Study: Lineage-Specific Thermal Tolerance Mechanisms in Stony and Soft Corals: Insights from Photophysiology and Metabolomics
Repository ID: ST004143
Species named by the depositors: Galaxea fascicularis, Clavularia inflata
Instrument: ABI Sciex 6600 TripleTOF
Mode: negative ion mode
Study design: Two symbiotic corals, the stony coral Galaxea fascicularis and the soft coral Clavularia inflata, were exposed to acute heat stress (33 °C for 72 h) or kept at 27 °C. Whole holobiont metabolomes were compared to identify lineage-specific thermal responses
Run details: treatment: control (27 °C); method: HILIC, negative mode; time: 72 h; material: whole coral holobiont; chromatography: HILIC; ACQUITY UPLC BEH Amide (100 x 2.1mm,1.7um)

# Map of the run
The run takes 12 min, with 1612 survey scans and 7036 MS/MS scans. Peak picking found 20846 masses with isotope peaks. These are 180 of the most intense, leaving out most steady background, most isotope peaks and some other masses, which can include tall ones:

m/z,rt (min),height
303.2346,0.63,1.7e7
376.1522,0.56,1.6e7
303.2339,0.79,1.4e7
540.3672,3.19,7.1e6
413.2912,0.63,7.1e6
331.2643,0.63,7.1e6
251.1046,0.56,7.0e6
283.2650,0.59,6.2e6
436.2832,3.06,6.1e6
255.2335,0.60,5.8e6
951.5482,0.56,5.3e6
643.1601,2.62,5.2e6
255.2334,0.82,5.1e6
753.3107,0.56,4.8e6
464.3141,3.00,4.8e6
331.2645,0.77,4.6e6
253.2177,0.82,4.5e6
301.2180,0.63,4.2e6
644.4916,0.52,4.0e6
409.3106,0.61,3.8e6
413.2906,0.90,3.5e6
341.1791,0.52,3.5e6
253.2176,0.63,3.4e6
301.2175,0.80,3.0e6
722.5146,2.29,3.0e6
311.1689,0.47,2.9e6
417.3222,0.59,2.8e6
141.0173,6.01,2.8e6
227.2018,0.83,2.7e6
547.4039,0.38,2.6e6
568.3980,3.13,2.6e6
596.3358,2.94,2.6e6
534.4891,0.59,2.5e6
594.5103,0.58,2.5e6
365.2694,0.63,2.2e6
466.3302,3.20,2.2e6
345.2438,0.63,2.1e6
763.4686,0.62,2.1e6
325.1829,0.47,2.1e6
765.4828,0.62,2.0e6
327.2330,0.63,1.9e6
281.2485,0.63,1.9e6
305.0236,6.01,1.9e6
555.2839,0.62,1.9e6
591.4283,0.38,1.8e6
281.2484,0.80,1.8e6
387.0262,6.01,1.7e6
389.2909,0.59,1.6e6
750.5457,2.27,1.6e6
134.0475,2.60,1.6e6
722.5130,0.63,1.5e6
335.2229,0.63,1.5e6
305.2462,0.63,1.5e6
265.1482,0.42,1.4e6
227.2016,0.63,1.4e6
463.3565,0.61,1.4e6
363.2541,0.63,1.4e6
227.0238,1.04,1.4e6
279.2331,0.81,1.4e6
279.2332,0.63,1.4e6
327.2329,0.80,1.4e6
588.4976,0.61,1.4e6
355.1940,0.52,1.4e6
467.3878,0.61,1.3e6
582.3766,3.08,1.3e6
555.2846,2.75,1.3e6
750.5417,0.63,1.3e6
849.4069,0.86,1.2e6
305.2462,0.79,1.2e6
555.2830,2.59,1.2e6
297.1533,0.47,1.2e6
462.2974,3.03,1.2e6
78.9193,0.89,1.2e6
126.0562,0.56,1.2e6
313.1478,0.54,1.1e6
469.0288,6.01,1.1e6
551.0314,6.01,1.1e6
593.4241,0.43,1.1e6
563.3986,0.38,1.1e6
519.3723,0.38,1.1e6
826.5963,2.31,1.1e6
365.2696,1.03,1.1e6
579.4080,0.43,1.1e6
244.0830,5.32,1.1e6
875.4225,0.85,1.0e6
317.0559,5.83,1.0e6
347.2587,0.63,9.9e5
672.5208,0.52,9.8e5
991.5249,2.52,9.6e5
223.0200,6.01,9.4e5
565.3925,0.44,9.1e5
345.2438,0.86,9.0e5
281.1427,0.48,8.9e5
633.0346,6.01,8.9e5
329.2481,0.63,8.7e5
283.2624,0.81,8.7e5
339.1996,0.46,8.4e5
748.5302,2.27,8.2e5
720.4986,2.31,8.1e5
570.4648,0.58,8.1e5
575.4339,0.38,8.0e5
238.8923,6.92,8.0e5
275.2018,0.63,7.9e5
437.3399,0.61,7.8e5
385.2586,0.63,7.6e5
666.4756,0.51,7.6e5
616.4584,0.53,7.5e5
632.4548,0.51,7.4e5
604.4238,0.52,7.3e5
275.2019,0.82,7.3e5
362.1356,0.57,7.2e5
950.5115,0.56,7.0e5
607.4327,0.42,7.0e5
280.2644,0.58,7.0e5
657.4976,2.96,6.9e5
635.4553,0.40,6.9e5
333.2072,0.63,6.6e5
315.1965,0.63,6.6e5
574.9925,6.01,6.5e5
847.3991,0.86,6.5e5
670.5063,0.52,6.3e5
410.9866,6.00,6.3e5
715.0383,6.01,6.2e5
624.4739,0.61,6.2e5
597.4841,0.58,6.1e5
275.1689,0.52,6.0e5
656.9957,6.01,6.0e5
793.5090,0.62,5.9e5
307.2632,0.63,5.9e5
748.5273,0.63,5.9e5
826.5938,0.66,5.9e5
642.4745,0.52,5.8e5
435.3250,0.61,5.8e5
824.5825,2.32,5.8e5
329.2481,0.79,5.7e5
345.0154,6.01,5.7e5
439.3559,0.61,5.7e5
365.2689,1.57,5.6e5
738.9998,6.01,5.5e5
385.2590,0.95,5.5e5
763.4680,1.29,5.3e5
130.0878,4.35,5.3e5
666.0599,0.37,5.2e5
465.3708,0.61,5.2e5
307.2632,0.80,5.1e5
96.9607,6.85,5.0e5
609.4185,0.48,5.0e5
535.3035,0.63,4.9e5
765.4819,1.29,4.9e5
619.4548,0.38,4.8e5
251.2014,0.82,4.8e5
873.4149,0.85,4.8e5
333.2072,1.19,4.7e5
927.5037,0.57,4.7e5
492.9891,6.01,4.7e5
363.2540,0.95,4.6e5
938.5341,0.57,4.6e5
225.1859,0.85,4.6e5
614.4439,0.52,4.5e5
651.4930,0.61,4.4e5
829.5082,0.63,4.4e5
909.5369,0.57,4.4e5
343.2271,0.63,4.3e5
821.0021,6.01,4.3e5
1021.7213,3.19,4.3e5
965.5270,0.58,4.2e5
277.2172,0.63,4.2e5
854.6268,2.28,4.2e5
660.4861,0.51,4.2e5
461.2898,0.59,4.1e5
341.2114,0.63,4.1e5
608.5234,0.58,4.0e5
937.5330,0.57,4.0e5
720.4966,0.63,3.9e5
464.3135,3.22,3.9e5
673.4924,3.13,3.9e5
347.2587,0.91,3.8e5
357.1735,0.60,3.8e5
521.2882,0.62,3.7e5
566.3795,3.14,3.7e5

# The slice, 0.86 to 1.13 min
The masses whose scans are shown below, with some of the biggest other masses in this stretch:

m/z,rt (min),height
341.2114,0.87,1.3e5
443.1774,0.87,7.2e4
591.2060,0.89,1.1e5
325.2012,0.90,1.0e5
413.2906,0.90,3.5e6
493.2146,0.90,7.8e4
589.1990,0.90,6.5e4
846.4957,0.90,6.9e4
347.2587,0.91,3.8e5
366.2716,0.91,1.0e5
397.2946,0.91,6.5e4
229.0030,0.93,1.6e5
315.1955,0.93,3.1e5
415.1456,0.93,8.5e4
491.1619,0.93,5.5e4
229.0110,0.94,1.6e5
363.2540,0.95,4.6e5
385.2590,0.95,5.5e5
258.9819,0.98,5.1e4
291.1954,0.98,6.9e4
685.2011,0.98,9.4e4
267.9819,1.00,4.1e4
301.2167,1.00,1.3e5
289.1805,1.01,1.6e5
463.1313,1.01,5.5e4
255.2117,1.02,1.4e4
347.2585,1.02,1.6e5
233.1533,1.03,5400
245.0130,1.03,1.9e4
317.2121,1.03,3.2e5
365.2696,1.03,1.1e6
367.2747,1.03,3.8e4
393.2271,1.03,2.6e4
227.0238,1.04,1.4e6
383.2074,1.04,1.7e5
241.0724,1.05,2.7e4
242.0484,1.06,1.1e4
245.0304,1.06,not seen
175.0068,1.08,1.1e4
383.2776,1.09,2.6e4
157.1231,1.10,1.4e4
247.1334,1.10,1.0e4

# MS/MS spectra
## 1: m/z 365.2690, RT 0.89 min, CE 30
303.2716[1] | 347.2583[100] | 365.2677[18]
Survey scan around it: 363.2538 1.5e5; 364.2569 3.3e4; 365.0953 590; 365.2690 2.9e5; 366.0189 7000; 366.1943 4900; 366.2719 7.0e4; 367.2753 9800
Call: Ion C22H37O4-, likely [M-H]- of C22H38O4; structure open. Confidence 0.99. Class: Fatty Acyls.
Peaks: m/z 365.2677 C22H37O4- (precursor); m/z 347.2583 C22H35O3- (H2O lost)

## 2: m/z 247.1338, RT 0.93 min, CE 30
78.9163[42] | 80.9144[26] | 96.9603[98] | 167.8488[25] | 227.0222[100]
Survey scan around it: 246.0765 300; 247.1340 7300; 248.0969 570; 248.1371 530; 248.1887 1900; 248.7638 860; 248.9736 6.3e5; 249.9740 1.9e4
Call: Tentative composition C15H19O3-. Some main peaks are unassigned, so the spectrum may be mixed.

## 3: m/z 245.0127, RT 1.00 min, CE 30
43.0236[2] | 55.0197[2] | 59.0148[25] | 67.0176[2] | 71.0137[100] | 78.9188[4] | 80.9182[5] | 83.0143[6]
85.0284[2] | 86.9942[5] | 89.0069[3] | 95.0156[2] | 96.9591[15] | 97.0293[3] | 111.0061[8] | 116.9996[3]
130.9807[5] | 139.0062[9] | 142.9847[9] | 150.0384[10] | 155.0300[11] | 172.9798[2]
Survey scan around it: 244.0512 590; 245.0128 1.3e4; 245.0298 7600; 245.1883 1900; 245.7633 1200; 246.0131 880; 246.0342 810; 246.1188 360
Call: Low-mass fragments fit 83.0143 C4H3O2-, 71.0137 C3H3O2-. Candidate ion formulas, none certain: C9H9O6S- 0.46.

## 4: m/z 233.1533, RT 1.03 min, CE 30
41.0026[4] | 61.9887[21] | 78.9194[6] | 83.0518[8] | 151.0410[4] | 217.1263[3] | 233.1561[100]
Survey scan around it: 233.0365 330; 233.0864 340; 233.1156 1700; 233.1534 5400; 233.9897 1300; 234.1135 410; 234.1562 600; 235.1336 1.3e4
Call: Tentative composition C15H21O2-. This scan alone may not settle the call.

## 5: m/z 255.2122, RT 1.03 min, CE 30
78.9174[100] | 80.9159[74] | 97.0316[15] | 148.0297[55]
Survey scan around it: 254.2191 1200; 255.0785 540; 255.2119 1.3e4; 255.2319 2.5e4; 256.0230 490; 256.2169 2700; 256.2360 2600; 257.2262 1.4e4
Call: Composition C19H27-; not identified further. Possibly formed in the source. The spectrum may be mixed.

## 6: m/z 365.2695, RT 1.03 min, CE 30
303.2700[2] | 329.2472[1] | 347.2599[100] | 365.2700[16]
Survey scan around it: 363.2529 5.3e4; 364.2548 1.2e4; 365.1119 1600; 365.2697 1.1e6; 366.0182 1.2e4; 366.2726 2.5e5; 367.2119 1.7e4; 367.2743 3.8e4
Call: Ion C22H37O4-, likely [M-H]- of C22H38O4; structure open. Confidence 0.99. Class: Fatty Acyls.
Peaks: m/z 365.2700 C22H37O4- (precursor); m/z 347.2599 C22H35O3- (H2O lost)

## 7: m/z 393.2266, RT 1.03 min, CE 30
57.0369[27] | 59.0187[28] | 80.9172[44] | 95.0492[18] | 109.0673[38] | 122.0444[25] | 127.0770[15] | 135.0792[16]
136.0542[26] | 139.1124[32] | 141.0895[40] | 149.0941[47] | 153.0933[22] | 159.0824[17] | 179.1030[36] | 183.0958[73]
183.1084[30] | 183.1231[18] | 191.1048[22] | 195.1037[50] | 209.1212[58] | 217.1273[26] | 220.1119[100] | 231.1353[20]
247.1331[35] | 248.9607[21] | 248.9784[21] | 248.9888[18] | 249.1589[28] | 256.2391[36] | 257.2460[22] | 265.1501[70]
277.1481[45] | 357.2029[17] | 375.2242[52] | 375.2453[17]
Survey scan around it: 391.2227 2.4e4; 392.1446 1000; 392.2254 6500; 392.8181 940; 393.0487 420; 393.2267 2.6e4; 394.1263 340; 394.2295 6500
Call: Low-mass fragments fit 127.0770 C7H11O2-.

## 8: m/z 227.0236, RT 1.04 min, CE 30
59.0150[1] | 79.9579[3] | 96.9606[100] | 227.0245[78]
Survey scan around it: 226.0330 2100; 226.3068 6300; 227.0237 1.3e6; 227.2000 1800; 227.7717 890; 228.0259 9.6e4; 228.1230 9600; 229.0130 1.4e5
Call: Ion C6H11O7S-, likely [M-H]- of C6H12O7S; structure open. Confidence 0.88.
Peaks: m/z 227.0245 C6H11O7S- (precursor); m/z 96.9606 HO4S-

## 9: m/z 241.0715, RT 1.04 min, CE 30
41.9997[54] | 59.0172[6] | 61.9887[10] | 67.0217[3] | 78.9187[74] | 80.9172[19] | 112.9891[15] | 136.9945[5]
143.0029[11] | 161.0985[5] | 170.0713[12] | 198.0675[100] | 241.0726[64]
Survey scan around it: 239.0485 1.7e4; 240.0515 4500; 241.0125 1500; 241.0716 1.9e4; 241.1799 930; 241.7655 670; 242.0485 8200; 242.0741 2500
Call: Composition C12H9N4O2-; not identified further. This scan alone may not settle the call.

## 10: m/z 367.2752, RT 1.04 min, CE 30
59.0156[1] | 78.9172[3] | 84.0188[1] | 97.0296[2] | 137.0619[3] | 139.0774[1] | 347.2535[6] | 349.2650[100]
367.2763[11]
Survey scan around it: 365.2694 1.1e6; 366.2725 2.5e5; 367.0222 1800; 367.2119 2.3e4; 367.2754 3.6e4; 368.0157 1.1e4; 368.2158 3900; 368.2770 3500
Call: Tentative composition C22H37O4-. The selected precursor is its M+2 isotope peak.

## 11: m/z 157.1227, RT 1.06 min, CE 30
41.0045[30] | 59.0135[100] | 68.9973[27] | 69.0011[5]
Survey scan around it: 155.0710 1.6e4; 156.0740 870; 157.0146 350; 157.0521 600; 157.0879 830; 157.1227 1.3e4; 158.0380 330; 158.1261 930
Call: Tentative composition C9H17O2-. Confidence 0.64.
Possible structures for C9H18O2 [M-H]- (probability): Heptyl acetate, CCCCCCCOC(C)=O (14%); other (86%)
Peaks: m/z 59.0135 C2H3O2- (C7H14 lost)

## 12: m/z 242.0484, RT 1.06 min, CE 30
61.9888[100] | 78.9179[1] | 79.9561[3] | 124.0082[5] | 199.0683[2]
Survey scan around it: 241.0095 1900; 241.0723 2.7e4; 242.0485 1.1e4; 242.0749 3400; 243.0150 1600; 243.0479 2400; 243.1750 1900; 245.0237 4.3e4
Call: Tentative composition C10H12NO4S-. This scan alone may not settle the call. Confidence 0.83.
Peaks: m/z 124.0082 C2H6NO3S-

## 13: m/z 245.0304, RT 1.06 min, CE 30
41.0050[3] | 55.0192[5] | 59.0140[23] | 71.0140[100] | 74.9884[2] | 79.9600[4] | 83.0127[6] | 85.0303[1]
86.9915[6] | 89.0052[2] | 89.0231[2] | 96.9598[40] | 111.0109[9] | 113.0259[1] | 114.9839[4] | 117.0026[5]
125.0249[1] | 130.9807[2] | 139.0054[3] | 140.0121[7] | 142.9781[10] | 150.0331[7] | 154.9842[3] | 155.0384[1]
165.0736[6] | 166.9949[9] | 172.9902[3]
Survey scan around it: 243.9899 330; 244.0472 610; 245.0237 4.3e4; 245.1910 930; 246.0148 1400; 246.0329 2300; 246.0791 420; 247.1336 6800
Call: Low-mass fragments fit 71.0140 C3H3O2-, 59.0140 C2H3O2-, 55.0192 C3H3O-.

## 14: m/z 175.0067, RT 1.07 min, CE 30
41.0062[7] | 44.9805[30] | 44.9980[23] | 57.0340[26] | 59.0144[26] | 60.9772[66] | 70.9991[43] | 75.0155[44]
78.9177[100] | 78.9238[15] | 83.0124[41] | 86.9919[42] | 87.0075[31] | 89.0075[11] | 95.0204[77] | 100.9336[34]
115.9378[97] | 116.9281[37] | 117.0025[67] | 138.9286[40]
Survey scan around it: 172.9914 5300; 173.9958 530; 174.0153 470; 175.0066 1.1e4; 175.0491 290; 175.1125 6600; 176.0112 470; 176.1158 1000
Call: Losses from the precursor: C3H2O3 to 89.0075. Low-mass fragments fit 59.0144 C2H3O2-, 57.0340 C3H5O-.

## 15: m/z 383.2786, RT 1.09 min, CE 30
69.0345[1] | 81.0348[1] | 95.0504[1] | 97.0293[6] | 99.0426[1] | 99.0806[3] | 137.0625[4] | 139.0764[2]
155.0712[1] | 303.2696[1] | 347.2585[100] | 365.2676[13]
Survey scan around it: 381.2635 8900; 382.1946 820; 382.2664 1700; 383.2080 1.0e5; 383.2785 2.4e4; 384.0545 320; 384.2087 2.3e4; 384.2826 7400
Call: Ion C22H39O5-, likely [M-H]- of C22H40O5; structure open. Confidence 0.85. Class: Fatty Acyls. The spectrum may be mixed.
Possible structures for C22H40O5 [M-H]- (probability): CCCCC(C)CC(O)CCC1C(O)CC(=O)C1CCCCCCC(=O)O (in silico) (7%); CCCCC(C)(O)CC=CC1C(O)CC(=O)C1CCCCCCC(O)CO (3%); CCCCC(C)(C)C(O)CCC1C(O)CC(=O)C1CCCCCCC(=O)O (in silico) (3%); other (87%)
Peaks: m/z 365.2676 C22H37O4- (H2O lost); m/z 347.2585 C22H35O3- (2 H2O lost); m/z 97.0293 C5H5O2-

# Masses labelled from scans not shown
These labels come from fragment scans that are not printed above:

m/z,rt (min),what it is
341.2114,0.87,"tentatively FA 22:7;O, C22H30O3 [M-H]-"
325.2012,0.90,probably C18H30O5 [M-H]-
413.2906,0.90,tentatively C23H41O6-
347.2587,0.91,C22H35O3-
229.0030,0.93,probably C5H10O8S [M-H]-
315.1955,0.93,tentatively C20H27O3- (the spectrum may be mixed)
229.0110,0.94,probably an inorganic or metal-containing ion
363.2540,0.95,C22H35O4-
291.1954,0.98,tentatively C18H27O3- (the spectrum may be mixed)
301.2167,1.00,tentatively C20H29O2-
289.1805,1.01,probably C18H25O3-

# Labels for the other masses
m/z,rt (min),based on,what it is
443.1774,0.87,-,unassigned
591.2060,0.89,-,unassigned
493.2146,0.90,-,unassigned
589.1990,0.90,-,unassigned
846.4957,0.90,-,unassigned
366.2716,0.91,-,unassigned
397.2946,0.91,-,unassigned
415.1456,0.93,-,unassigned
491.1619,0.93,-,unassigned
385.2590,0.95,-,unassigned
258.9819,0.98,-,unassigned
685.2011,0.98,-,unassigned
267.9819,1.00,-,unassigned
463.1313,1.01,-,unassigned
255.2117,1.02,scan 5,probably C19H27- (the spectrum may be mixed)
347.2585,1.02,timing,probably [M-H-H2O]- of the molecule that gives 365.2696 (C22H38O4)
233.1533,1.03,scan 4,tentatively C15H21O2-
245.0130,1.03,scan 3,unassigned
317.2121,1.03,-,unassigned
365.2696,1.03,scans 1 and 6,probably C22H38O4 [M-H]-
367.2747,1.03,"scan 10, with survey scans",probably an isotope peak of 365.2696
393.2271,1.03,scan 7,unassigned
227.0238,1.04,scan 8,probably C6H12O7S [M-H]-
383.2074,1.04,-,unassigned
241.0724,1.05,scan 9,probably C12H9N4O2-
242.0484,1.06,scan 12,tentatively C10H12NO4S-
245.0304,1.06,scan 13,unassigned
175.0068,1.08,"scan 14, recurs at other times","unassigned (perhaps background, or a peak's tail)"
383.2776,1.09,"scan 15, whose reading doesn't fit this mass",unassigned
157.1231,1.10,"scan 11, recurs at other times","tentatively C9H17O2- (perhaps background, or a peak's tail)"
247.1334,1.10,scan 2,tentatively C15H19O3- (the spectrum may be mixed)

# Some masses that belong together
- At 1.03 min, 2 masses probably come from one molecule, C22H38O4: 365.2696 [M-H]- and 347.2585 [M-H-H2O]-.